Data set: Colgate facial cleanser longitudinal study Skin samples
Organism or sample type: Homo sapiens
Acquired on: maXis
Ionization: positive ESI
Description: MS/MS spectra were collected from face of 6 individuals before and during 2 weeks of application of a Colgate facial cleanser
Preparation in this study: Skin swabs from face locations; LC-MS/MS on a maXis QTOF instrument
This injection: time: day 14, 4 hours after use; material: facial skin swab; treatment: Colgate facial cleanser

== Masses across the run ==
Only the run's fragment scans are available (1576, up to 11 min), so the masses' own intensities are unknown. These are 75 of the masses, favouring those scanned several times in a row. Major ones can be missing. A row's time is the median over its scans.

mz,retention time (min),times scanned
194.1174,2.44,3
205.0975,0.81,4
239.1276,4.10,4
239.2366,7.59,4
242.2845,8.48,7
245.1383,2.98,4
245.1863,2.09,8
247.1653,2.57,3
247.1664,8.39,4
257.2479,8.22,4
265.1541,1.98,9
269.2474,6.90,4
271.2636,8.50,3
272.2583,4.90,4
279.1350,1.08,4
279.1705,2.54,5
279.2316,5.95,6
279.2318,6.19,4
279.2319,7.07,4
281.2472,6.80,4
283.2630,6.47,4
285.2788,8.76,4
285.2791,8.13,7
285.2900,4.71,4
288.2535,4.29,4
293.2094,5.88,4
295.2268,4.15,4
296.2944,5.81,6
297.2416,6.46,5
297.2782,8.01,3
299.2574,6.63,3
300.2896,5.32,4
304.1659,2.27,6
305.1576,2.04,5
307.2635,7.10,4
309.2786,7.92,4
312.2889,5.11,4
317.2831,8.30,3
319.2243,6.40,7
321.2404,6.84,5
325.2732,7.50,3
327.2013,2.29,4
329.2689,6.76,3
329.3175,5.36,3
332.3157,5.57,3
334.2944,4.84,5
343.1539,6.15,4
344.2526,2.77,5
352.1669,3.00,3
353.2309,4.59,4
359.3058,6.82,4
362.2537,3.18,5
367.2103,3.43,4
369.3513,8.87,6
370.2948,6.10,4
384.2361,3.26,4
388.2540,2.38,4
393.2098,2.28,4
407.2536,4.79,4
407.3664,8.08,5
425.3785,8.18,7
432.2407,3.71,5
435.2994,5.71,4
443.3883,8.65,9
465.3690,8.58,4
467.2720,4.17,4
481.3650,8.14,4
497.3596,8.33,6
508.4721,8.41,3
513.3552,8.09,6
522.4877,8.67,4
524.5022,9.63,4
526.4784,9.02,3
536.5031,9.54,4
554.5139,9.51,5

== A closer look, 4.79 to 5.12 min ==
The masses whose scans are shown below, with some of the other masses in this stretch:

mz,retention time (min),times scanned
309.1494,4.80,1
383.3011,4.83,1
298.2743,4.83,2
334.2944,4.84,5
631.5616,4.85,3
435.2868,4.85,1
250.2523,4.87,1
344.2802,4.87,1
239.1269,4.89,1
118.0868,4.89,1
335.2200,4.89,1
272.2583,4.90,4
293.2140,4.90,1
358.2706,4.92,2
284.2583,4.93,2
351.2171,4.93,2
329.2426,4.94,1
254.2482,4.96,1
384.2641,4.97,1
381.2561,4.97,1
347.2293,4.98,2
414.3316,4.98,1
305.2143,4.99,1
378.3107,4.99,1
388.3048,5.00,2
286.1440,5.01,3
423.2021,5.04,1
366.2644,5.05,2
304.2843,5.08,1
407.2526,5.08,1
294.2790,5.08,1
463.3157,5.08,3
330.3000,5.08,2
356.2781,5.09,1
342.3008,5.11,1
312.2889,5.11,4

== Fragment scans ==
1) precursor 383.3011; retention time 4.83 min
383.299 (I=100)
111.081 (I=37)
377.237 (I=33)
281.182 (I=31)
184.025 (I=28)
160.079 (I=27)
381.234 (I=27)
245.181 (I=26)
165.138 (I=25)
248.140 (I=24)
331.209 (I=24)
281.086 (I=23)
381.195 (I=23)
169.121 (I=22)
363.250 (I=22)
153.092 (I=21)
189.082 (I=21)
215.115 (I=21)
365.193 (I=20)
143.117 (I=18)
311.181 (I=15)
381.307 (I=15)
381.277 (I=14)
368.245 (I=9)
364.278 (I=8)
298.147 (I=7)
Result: Fragments with one fitting formula: 153.092 C9H13O2+, 111.081 C7H11O+.

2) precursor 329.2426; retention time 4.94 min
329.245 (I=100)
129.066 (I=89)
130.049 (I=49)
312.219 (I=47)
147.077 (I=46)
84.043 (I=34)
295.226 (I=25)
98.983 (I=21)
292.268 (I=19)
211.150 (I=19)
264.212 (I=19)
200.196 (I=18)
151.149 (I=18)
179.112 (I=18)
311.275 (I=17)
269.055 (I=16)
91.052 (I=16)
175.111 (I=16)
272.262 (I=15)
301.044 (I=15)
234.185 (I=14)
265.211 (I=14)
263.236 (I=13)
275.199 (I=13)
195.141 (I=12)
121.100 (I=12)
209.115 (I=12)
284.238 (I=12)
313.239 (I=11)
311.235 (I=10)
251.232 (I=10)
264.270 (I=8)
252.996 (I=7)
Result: C17H33N2O4+; most likely C17H32N2O4 as [M+H]+. No structure assigned. (p = 0.81). Class: Carboxylic acids and derivatives.
Assigned peaks:
  84.043: C4H6NO+
  121.100: C9H13+
  129.066: C5H9N2O2+
  130.049: C5H8NO3+
  147.077: C5H11N2O3+
  151.149: C11H19+
  175.111: C12H15O+
  234.185: C15H24NO+
  265.211: C12H29N2O4+ loss of C5H4
  275.199: C13H27N2O4+ loss of C4H6
  311.235: C17H31N2O3+ loss of H2O
  312.219: C17H30NO4+ loss of NH3
  329.245: precursor
Possible structures for C17H32N2O4 [M+H]+ (probability):
  5-amino-2-(dodecanoylamino)-5-oxopentanoic acid, CCCCCCCCCCCC(=O)NC(CCC(N)=O)C(=O)O (0.17)
  something else (0.83)

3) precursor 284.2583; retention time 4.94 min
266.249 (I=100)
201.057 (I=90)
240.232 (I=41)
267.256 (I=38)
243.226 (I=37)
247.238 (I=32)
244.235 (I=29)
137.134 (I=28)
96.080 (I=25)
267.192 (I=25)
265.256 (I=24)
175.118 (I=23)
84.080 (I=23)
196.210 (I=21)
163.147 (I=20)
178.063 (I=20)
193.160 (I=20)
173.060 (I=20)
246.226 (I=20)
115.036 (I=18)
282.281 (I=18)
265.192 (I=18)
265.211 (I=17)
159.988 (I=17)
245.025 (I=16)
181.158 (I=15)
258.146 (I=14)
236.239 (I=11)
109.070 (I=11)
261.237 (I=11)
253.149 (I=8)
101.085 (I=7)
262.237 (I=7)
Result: Ion formula C17H34NO2+; adduct and structure open. Much of the strong signal is not assigned to this ion.

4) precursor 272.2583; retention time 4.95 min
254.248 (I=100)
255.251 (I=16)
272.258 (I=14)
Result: Ion formula C16H34NO2+; adduct and structure open. (p = 1.00).
Assigned peaks:
  254.248: C16H32NO+ loss of H2O
  272.258: precursor

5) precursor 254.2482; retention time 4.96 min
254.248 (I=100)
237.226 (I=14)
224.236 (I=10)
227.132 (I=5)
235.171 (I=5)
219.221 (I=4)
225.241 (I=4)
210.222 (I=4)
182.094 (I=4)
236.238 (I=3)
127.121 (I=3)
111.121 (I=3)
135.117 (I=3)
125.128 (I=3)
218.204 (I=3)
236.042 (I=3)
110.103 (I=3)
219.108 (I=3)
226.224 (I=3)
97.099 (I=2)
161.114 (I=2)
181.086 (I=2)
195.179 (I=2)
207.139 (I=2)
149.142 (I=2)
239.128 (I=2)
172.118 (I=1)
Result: Best ion formula, uncertain: C16H32NO+.

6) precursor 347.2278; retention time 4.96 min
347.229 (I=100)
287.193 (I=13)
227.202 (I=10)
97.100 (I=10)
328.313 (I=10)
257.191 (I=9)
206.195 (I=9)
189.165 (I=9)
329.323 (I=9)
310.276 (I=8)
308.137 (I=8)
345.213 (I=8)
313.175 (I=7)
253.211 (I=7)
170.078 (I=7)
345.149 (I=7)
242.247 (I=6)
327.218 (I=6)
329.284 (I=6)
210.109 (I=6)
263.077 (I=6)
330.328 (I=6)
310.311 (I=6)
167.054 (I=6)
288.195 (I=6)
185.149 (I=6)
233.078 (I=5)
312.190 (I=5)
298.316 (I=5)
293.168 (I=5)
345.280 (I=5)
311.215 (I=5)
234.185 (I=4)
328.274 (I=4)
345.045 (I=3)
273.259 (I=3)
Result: Best ion formula, uncertain: C18H32N2NaO3+. Another ion of the same compound would help confirm this.

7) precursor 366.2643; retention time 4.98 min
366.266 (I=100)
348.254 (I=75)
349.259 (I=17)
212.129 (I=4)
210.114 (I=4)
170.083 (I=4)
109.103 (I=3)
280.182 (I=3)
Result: Best ion formula, uncertain: C21H36NO4+. This scan alone may not settle the call. (p = 0.89).
Assigned peaks:
  210.114: C11H16NO3+
  212.129: C11H18NO3+
  348.254: C21H34NO3+ loss of H2O
  366.266: precursor

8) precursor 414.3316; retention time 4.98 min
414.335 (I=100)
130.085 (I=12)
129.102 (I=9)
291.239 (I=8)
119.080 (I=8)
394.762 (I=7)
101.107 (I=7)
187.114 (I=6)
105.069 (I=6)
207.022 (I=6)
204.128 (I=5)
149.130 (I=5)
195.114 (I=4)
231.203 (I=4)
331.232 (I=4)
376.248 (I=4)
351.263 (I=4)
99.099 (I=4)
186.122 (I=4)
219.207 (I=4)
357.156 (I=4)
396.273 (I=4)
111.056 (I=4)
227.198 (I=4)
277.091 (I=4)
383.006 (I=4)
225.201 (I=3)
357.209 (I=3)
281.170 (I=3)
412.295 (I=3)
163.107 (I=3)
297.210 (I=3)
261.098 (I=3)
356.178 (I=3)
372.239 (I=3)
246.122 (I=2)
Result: Formula candidates: C22H44N3O4+, score 0.13. Fragments with one fitting formula: 163.107 C6H15N2O3+, 119.080 C4H11N2O2+, 111.056 C5H7N2O+, 101.107 C5H13N2+.

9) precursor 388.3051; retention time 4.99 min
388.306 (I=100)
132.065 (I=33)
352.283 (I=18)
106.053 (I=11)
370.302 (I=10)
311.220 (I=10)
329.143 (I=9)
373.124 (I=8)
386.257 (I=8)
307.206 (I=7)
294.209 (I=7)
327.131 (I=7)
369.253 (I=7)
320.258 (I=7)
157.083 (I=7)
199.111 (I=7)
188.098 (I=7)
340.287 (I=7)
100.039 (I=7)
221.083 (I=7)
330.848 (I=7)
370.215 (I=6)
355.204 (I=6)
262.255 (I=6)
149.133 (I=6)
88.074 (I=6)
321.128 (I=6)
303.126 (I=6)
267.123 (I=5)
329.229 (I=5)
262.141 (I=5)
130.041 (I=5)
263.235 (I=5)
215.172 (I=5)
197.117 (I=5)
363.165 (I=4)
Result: Precursor loses 2 H2O to 352.283. Fragments with one fitting formula: 149.133 C11H17+, 132.065 C5H10NO3+.

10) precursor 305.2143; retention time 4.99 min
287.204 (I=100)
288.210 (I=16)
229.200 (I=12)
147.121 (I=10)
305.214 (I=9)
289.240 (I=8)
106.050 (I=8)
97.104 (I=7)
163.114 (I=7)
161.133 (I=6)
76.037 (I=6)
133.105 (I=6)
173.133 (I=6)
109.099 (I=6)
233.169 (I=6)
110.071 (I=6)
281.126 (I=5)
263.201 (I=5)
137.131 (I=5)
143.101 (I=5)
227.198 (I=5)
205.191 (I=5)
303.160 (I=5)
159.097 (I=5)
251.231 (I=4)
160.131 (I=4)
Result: Best ion formula, uncertain: C16H33O3S+. (p = 0.58).
Assigned peaks:
  133.105: C7H17S+
  137.131: C10H17+
  147.121: C8H19S+
  161.133: C12H17+
  163.114: C8H19OS+
  173.133: C13H17+
  229.200: C14H29S+ loss of C2H4O3
  287.204: C16H31O2S+ loss of H2O
  305.214: precursor

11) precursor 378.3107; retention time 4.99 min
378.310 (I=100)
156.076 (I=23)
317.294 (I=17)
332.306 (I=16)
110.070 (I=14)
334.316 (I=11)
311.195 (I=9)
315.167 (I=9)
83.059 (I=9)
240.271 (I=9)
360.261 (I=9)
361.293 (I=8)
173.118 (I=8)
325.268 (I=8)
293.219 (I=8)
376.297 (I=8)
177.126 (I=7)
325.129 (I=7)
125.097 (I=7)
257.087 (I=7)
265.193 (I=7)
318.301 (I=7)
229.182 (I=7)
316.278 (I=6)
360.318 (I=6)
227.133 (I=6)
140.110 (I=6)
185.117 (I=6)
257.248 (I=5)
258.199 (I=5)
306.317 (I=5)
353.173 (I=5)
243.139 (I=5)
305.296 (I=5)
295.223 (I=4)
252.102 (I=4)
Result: Formula candidates: C22H40N3O2+, score 0.15. Precursor loses CH2O2 to 332.306. Fragments with one fitting formula: 125.097 C8H13O+.

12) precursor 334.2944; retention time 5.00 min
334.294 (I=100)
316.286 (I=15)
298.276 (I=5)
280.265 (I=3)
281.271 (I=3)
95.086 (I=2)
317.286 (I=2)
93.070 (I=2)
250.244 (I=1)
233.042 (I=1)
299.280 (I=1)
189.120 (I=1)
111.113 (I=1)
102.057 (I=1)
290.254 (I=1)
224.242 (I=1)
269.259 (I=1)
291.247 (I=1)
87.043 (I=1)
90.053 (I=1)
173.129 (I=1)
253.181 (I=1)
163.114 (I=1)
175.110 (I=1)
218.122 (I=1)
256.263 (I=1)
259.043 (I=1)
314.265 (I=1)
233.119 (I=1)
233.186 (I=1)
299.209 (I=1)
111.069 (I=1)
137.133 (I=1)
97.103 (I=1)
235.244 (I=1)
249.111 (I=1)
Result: Best ion formula, uncertain: C18H40NO4+. (p = 0.84).
Assigned peaks:
  87.043: C4H7O2+
  93.070: C7H9+
  95.086: C7H11+
  137.133: C10H17+
  256.263: C16H34NO+ loss of C2H6O3
  280.265: C18H34NO+ loss of 3 H2O
  298.276: C18H36NO2+ loss of 2 H2O
  316.286: C18H38NO3+ loss of H2O
  334.294: precursor

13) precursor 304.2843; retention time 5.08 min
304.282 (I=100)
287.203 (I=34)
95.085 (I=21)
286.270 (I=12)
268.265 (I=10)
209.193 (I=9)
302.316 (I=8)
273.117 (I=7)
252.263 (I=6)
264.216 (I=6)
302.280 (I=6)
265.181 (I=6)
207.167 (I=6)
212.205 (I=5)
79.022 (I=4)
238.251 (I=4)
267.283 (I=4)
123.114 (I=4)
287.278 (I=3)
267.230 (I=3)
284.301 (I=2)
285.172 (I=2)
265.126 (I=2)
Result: Best ion formula, uncertain: C17H38NO3+. This scan alone may not settle the call.

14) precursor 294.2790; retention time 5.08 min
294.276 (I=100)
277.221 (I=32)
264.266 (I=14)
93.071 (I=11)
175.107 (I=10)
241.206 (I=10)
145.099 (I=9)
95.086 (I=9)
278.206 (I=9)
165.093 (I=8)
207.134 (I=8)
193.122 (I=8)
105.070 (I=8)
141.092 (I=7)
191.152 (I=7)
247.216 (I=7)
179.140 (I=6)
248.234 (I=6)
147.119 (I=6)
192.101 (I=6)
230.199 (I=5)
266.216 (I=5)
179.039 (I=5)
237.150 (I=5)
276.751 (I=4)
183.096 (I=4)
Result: Fragments with one fitting formula: 95.086 C7H11+, 93.071 C7H9+.

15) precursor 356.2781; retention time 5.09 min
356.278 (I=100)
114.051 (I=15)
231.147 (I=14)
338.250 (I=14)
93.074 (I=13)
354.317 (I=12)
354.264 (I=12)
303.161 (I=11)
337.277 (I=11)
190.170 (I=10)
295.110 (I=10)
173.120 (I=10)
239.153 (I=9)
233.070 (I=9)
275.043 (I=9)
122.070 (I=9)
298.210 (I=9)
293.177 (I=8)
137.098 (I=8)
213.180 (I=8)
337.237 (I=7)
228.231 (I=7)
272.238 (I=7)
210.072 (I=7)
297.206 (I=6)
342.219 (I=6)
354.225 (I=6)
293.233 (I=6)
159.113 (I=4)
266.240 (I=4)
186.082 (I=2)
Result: Best ion formula, uncertain: C20H38NO4+.

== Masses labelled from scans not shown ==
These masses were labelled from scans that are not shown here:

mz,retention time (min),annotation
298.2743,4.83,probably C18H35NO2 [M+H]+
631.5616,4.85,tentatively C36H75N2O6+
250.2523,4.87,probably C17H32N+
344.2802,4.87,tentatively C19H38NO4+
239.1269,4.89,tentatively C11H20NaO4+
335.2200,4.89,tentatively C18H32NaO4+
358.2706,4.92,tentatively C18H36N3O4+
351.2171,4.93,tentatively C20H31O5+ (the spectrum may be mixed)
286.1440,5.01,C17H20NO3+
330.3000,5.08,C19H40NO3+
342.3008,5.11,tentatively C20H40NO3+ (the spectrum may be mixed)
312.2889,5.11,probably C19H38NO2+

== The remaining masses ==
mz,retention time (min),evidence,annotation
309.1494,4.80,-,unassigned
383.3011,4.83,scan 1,unassigned
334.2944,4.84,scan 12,tentatively C18H40NO4+
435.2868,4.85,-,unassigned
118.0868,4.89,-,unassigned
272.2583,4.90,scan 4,C16H34NO2+
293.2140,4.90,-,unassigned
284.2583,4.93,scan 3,probably C17H34NO2+ (the spectrum may be mixed)
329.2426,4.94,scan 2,probably C17H32N2O4 [M+H]+
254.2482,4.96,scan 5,tentatively C16H32NO+
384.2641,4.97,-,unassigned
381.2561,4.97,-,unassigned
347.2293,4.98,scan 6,tentatively C18H32N2NaO3+
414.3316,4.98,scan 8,unassigned
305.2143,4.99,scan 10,tentatively C16H33O3S+
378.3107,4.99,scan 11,unassigned
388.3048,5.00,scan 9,unassigned
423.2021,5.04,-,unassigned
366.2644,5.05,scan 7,tentatively C21H36NO4+
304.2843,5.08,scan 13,tentatively C17H38NO3+
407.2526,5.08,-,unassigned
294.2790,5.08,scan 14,unassigned
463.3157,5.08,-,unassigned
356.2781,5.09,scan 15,tentatively C20H38NO4+